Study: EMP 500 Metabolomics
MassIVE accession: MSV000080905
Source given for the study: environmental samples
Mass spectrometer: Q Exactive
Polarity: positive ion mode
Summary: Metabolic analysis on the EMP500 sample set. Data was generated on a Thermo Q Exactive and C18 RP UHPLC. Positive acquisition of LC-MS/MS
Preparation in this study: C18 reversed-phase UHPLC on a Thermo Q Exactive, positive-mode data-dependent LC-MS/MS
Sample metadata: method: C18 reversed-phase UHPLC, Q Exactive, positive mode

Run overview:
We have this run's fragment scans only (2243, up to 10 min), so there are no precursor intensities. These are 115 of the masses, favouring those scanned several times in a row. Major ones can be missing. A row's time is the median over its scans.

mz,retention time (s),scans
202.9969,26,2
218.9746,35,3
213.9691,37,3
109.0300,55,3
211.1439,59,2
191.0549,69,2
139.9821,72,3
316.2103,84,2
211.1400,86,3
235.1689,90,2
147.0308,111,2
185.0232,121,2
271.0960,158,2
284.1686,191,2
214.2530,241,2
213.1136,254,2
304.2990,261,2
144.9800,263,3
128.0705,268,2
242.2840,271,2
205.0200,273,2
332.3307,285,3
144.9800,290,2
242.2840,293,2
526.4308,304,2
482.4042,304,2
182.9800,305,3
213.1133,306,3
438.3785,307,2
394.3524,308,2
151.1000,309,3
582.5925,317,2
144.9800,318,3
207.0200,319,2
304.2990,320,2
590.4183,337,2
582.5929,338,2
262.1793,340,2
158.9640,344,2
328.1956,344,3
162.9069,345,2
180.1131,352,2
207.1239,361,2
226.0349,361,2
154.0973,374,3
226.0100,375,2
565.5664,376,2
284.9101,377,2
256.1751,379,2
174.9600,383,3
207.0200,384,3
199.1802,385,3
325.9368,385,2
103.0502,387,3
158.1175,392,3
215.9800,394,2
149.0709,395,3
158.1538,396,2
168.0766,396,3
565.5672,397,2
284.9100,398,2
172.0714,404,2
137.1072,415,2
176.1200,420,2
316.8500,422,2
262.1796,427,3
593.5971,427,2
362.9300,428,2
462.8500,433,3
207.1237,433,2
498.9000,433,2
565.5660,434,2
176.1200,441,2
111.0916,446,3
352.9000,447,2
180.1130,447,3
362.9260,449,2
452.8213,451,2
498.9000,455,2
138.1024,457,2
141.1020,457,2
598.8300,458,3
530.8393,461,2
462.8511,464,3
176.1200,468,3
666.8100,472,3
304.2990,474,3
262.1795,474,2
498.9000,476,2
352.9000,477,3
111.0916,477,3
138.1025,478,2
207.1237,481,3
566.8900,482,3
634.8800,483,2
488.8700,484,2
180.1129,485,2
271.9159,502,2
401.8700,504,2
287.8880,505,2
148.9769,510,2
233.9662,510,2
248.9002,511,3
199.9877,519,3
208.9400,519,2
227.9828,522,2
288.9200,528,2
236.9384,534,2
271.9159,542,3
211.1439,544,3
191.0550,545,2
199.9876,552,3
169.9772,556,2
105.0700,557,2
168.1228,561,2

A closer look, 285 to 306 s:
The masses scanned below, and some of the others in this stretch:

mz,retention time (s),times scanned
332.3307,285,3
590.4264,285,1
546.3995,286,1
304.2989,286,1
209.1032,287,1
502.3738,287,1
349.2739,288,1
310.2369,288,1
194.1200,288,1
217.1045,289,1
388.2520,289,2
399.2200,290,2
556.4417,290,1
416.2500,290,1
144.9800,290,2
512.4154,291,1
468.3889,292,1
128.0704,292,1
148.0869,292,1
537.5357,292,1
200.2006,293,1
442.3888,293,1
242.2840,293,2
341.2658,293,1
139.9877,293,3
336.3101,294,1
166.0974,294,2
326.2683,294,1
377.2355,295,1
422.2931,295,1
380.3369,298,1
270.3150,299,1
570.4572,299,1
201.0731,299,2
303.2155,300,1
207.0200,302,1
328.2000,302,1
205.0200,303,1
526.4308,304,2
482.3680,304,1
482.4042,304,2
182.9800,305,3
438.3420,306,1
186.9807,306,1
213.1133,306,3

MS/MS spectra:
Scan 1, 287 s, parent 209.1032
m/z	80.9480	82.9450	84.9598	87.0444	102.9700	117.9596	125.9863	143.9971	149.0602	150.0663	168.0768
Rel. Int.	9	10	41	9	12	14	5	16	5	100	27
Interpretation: Best ion formula, uncertain: C9H13N4O2+. This ion alone may not settle the call. Estimated probability 0.69.
Peak formulas, by exact mass: 168.0768 = C7H10N3O2+ (C2H3N lost); 150.0663 = C7H8N3O+ (C2H5NO lost); 87.0444 = C4H7O2+ (C5H6N4 lost)

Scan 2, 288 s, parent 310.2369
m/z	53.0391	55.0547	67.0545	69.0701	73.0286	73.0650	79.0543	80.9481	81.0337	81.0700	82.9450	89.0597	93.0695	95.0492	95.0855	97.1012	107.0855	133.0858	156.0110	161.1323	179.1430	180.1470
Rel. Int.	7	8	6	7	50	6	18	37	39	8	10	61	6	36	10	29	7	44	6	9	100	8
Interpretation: Best ion formula, uncertain: C18H32NO3+. Estimated probability 0.88.
Peak formulas, by exact mass: 179.1430 = C12H19O+ (C6H13NO2 lost); 161.1323 = C12H17+ (C6H15NO3 lost); 107.0855 = C8H11+; 97.1012 = C7H13+; 95.0855 = C7H11+; 95.0492 = C6H7O+; 93.0695 = C7H9+; 81.0700 = C6H9+; 81.0337 = C5H5O+; 79.0543 = C6H7+; 73.0650 = C4H9O+; 73.0286 = C3H5O2+; 69.0701 = C5H9+; 67.0545 = C5H7+; 55.0547 = C4H7+; 53.0391 = C4H5+

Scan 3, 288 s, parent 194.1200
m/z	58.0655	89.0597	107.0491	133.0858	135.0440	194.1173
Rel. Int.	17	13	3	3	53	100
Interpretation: C11H16NO2+; most likely C11H15NO2 as [M+H]+. No structure assigned. Estimated probability 0.83.
Peak formulas, by exact mass: 194.1173 = C11H16NO2+ (precursor); 135.0440 = C8H7O2+ (C3H9N lost); 107.0491 = C7H7O+ (C4H9NO lost); 58.0655 = C3H8N+ (C8H8O2 lost)
Candidates for C11H15NO2 [M+H]+, with the chance of each: Butyl 4-aminobenzoate, CCCCOC(=O)c1ccc(N)cc1: 0.20; pentyl pyridine-4-carboxylate, CCCCCOC(=O)c1ccncc1: 0.04; other: 0.76

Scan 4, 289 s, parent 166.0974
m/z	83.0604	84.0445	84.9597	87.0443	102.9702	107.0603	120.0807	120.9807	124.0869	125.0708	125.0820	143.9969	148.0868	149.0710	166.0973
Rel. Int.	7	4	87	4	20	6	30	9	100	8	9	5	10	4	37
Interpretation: C8H12N3O+; most likely C8H11N3O as [M+H]+. No structure assigned.

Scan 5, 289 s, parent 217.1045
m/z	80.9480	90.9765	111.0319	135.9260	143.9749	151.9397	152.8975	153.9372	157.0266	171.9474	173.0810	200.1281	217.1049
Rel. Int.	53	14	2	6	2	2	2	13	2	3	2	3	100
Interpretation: Reads as inorganic or metal-containing ion. Estimated probability 0.80.

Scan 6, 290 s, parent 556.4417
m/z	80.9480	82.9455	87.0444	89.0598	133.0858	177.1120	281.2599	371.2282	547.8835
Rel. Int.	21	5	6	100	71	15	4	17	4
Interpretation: [M+NH4]+ of C28H58O9; probably Octaethylene glycol monododecyl ether, CCCCCCCCCCCCOCCOCCOCCOCCOCCOCCOCCOCCO or a near isomer. Estimated probability 0.73.
Peak formulas, by exact mass: 371.2282 = C16H35O9+ (C12H27N lost); 177.1120 = C8H17O4+; 133.0858 = C6H13O3+; 89.0598 = C4H9O2+; 87.0444 = C4H7O2+

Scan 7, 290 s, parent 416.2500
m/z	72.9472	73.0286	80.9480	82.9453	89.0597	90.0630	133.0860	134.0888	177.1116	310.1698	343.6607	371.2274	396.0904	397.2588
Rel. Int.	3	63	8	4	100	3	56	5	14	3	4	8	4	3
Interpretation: C17H38NO10+; most likely C17H34O10 as [M+NH4]+. No structure assigned. Estimated probability 0.89.
Peak formulas, by exact mass: 371.2274 = C16H35O9+ (CH3NO lost); 177.1116 = C8H17O4+; 133.0860 = C6H13O3+; 89.0597 = C4H9O2+; 73.0286 = C3H5O2+
Candidates for C17H34O10 [M+NH4]+, with the chance of each: O=COCCOCCOCCOCCOCCOCCOCCOCCO (in silico): 0.21; other: 0.79

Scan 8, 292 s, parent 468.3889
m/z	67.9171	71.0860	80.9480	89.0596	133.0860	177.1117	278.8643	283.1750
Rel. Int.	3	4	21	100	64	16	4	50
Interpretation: C24H54NO7+; most likely C24H50O7 as [M+NH4]+. No structure assigned. Estimated probability 0.88.
Peak formulas, by exact mass: 283.1750 = C12H27O7+ (C12H27N lost); 71.0860 = C5H11+
Candidates for C24H50O7 [M+NH4]+, with the chance of each: Hexaethylene glycol monododecyl ether, CCCCCCCCCCCCOCCOCCOCCOCCOCCOCCO: 0.15; CCCCCCCCCCC(C)OCCOCCOCCOCCOCCOCCO (in silico): 0.05; CCCCCCCC(CCCC)OCCOCCOCCOCCOCCOCCO: 0.04; other: 0.76

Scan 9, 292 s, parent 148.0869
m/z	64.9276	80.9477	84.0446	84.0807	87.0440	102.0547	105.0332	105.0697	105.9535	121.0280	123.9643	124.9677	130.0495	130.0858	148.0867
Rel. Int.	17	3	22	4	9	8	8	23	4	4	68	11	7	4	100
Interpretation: Best ion formula, uncertain: C8H10N3+. A better scan would help confirm this.

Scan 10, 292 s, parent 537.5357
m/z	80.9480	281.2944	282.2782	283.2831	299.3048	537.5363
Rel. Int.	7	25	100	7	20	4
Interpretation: Tentatively N-[2-(hexadecanoylamino)ethyl]hexadecanamide, CCCCCCCCCCCCCCCC(=O)NCCNC(=O)CCCCCCCCCCCCCCC or a related isomer (C34H68N2O2, [M+H]+). Estimated probability 0.67. Class: Fatty Acyls.
Peak formulas, by exact mass: 537.5363 = C34H69N2O2+ (precursor); 299.3048 = C18H39N2O+; 282.2782 = C18H36NO+; 281.2944 = C18H37N2+

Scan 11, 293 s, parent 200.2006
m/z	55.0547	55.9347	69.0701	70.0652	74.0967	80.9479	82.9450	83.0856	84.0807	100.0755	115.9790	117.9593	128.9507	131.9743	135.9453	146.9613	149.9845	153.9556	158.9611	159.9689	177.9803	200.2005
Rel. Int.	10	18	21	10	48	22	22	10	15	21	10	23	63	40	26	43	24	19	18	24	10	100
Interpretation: Best ion formula, uncertain: C12H26NO+. Much of the strong signal is not assigned to this ion.

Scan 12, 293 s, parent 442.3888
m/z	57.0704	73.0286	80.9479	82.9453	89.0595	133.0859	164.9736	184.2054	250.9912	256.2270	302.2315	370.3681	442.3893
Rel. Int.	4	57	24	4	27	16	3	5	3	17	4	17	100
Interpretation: Best ion formula, uncertain: C26H52NO4+. A better scan would help confirm this. Estimated probability 0.88.
Peak formulas, by exact mass: 442.3893 = C26H52NO4+ (precursor); 370.3681 = C23H48NO2+ (C3H4O2 lost); 302.2315 = C16H32NO4+ (C10H20 lost); 256.2270 = C15H30NO2+ (C11H22O2 lost); 184.2054 = C12H26N+; 73.0286 = C3H5O2+; 57.0704 = C4H9+

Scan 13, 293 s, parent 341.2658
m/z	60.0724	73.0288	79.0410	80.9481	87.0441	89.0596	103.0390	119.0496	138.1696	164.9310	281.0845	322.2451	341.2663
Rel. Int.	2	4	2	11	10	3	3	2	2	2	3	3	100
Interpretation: Ion formula C18H38NaO4+; adduct and structure open. This ion alone may not settle the call.

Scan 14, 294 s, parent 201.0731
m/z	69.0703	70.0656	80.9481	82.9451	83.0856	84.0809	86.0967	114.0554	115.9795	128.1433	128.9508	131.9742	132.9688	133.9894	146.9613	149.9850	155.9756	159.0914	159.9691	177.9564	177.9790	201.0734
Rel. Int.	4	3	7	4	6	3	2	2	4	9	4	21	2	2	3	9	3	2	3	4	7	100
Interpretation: Reads as inorganic or metal-containing ion. Estimated probability 0.80.

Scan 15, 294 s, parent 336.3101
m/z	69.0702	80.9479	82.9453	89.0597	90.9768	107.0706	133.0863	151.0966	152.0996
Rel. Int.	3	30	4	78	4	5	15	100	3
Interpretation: [M+NH4]+ of C18H38O4; probably Triethylene Glycol Monododecyl Ether, CCCCCCCCCCCCOCCOCCOCCO or a near isomer. Estimated probability 0.78. Class: Organooxygen compounds.
Peak formulas, by exact mass: 151.0966 = C6H15O4+ (C12H27N lost); 107.0706 = C4H11O3+

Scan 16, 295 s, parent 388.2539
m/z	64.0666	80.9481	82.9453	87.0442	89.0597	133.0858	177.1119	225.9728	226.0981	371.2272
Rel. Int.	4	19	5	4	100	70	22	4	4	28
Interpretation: Likely Octaethylene glycol, OCCOCCOCCOCCOCCOCCOCCOCCO (C16H34O9, [M+NH4]+). Estimated probability 0.89.
Peak formulas, by exact mass: 371.2272 = C16H35O9+ (NH3 lost); 177.1119 = C8H17O4+ (piece *CCOCCOCCOCCO); 133.0858 = C6H13O3+ (piece *CCOCCOCCO); 89.0597 = C4H9O2+ (piece *CCOCCO); 87.0442 = C4H7O2+
Candidates for C16H34O9 [M+NH4]+, with the chance of each: Octaethylene glycol, OCCOCCOCCOCCOCCOCCOCCOCCO: 0.89; other: 0.11

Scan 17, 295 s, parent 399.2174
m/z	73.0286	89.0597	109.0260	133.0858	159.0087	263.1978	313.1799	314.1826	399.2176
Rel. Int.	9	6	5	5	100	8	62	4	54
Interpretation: Best ion formula, uncertain: C19H36NaO5S+. Estimated probability 0.71.
Peak formulas, by exact mass: 399.2176 = C19H36NaO5S+ (precursor); 313.1799 = C15H30NaO3S+ (C4H6O2 lost); 263.1978 = C15H28NaO2+ (C4H8O3S lost); 159.0087 = C4H8NaO3S+; 109.0260 = C4H6NaO2+; 73.0286 = C3H5O2+

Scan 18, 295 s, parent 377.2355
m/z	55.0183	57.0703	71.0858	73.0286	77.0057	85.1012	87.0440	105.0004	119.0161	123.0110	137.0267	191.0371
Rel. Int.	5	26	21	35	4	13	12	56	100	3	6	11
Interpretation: C19H37O5S+; most likely C19H36O5S as [M+H]+. No structure assigned. Estimated probability 0.89. Class: Carboxylic acids and derivatives.
Peak formulas, by exact mass: 191.0371 = C7H11O4S+ (C12H26O lost); 137.0267 = C4H9O3S+; 119.0161 = C4H7O2S+; 105.0004 = C3H5O2S+; 87.0440 = C4H7O2+; 85.1012 = C6H13+; 77.0057 = C2H5OS+; 73.0286 = C3H5O2+; 71.0858 = C5H11+; 57.0703 = C4H9+; 55.0183 = C3H3O+

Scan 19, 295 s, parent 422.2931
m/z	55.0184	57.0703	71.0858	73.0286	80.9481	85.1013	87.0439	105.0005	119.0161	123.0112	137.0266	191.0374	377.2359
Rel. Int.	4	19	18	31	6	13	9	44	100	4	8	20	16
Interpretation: C21H44NO5S+; most likely C21H40O5S as [M+NH4]+. No structure assigned. Estimated probability 0.86.
Peak formulas, by exact mass: 377.2359 = C19H37O5S+ (C2H7N lost); 191.0374 = C7H11O4S+; 137.0266 = C4H9O3S+; 123.0112 = C3H7O3S+; 119.0161 = C4H7O2S+; 105.0005 = C3H5O2S+; 87.0439 = C4H7O2+; 85.1013 = C6H13+; 73.0286 = C3H5O2+; 71.0858 = C5H11+; 57.0703 = C4H9+; 55.0184 = C3H3O+

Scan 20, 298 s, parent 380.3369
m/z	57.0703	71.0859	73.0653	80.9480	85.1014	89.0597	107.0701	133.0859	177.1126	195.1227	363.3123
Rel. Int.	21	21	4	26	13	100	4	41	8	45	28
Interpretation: [M+NH4]+ of C20H42O5; probably 3,6,9,12-Tetraoxatetracosan-1-ol, CCCCCCCCCCCCOCCOCCOCCOCCO or a near isomer. Estimated probability 0.78.
Peak formulas, by exact mass: 363.3123 = C20H43O5+ (NH3 lost); 195.1227 = C8H19O5+ (C12H27N lost); 85.1014 = C6H13+; 71.0859 = C5H11+; 57.0703 = C4H9+

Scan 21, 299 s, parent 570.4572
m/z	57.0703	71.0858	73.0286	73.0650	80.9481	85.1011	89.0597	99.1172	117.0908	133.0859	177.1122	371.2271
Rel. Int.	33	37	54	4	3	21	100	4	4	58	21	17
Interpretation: Tentatively CCCCCCCCCCCCCOCCOCCOCCOCCOCCOCCOCCOCCO or a related isomer (C29H60O9, [M+NH4]+). Estimated probability 0.54.
Peak formulas, by exact mass: 371.2271 = C16H35O9+ (C13H29N lost); 177.1122 = C8H17O4+; 133.0859 = C6H13O3+; 89.0597 = C4H9O2+; 85.1011 = C6H13+; 73.0650 = C4H9O+; 73.0286 = C3H5O2+; 71.0858 = C5H11+; 57.0703 = C4H9+

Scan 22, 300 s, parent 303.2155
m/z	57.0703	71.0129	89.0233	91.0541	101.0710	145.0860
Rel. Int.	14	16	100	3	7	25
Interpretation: Tentatively dibutyl 2-butoxybutanedioate, CCCCOC(=O)CC(OCCCC)C(=O)OCCCC (C16H30O5, [M+H]+). Estimated probability 0.60.
Peak formulas, by exact mass: 145.0860 = C7H13O3+ (C9H18O2 lost); 89.0233 = C3H5O3+; 71.0129 = C3H3O2+; 57.0703 = C4H9+
Candidates for C16H30O5 [M+H]+, with the chance of each: dibutyl 2-butoxybutanedioate, CCCCOC(=O)CC(OCCCC)C(=O)OCCCC: 0.60; bis(2-methylpropyl) 2-(2-methylpropoxy)butanedioate, CC(C)COC(=O)CC(OCC(C)C)C(=O)OCC(C)C: 0.09; other: 0.31

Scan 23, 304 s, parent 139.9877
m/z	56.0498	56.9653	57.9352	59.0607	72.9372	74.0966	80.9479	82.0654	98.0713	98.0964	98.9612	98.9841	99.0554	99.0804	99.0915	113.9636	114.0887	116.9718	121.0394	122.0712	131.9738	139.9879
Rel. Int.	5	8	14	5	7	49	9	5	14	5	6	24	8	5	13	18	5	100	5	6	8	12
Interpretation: Reads as inorganic or metal-containing ion. A better scan would help confirm this. Estimated probability 0.78.

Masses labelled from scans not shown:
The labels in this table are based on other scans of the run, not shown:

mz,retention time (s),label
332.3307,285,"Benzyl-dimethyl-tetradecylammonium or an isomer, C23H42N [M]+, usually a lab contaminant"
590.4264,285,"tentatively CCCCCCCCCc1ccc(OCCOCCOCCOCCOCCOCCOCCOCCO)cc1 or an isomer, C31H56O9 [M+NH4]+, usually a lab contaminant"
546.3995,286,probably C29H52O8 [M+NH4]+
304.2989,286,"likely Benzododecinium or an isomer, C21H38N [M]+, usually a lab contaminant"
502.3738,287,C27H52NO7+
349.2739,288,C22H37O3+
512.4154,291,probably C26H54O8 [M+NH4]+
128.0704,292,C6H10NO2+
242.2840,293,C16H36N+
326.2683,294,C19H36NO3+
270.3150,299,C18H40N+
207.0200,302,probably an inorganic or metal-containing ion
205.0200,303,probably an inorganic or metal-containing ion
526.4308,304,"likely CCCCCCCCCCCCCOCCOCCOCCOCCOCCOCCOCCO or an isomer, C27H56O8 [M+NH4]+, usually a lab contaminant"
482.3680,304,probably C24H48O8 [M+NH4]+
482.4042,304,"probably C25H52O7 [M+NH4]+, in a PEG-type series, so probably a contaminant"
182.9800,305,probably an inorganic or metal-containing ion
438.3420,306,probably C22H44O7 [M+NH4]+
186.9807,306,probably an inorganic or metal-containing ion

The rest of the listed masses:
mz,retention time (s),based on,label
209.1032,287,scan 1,tentatively C9H13N4O2+
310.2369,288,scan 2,tentatively C18H32NO3+
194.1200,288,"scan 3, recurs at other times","probably C11H15NO2 [M+H]+ (perhaps background, or a peak's tail)"
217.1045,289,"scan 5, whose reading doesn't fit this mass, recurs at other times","no label (perhaps background, or a peak's tail)"
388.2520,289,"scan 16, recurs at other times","likely Octaethylene glycol, C16H34O9 [M+NH4]+, usually a lab contaminant (perhaps background, or a peak's tail)"
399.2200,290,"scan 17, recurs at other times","tentatively C19H36NaO5S+ (perhaps background, or a peak's tail)"
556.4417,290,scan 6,"likely Octaethylene glycol monododecyl ether or an isomer, C28H58O9 [M+NH4]+, usually a lab contaminant"
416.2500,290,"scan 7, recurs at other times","probably C17H34O10 [M+NH4]+ (perhaps background, or a peak's tail)"
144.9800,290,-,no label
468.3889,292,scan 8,probably C24H50O7 [M+NH4]+
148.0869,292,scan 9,tentatively C8H10N3+
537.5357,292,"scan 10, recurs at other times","tentatively N-[2-(hexadecanoylamino)ethyl]hexadecanamide or an isomer, C34H68N2O2 [M+H]+, usually a lab contaminant (perhaps background, or a peak's tail)"
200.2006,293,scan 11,tentatively C12H26NO+ (the spectrum may be mixed)
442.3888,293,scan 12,tentatively C26H52NO4+
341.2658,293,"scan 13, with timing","probably [M+Na]+ of the molecule that gives 336.3101 (likely Triethylene Glycol Monododecyl Ether or an isomer), usually a lab contaminant"
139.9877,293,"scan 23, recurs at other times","probably an inorganic or metal-containing ion (perhaps background, or a peak's tail)"
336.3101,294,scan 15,"likely Triethylene Glycol Monododecyl Ether or an isomer, C18H38O4 [M+NH4]+, usually a lab contaminant"
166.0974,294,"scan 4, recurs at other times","probably C8H11N3O [M+H]+ (perhaps background, or a peak's tail)"
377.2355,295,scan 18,probably C19H36O5S [M+H]+
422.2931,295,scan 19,probably C21H40O5S [M+NH4]+
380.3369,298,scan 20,"likely 3,6,9,12-Tetraoxatetracosan-1-ol or an isomer, C20H42O5 [M+NH4]+, usually a lab contaminant"
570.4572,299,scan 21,"tentatively CCCCCCCCCCCCCOCCOCCOCCOCCOCCOCCOCCOCCO or an isomer, C29H60O9 [M+NH4]+, usually a lab contaminant"
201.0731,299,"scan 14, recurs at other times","probably an inorganic or metal-containing ion (perhaps background, or a peak's tail)"
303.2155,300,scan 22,"tentatively dibutyl 2-butoxybutanedioate, C16H30O5 [M+H]+, usually a lab contaminant"
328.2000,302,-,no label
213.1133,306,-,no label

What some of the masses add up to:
- At 294 s, 2 masses probably come from one molecule, likely Triethylene Glycol Monododecyl Ether or an isomer (C18H38O4), usually a lab contaminant: 336.3101 [M+NH4]+ and 341.2658 [M+Na]+.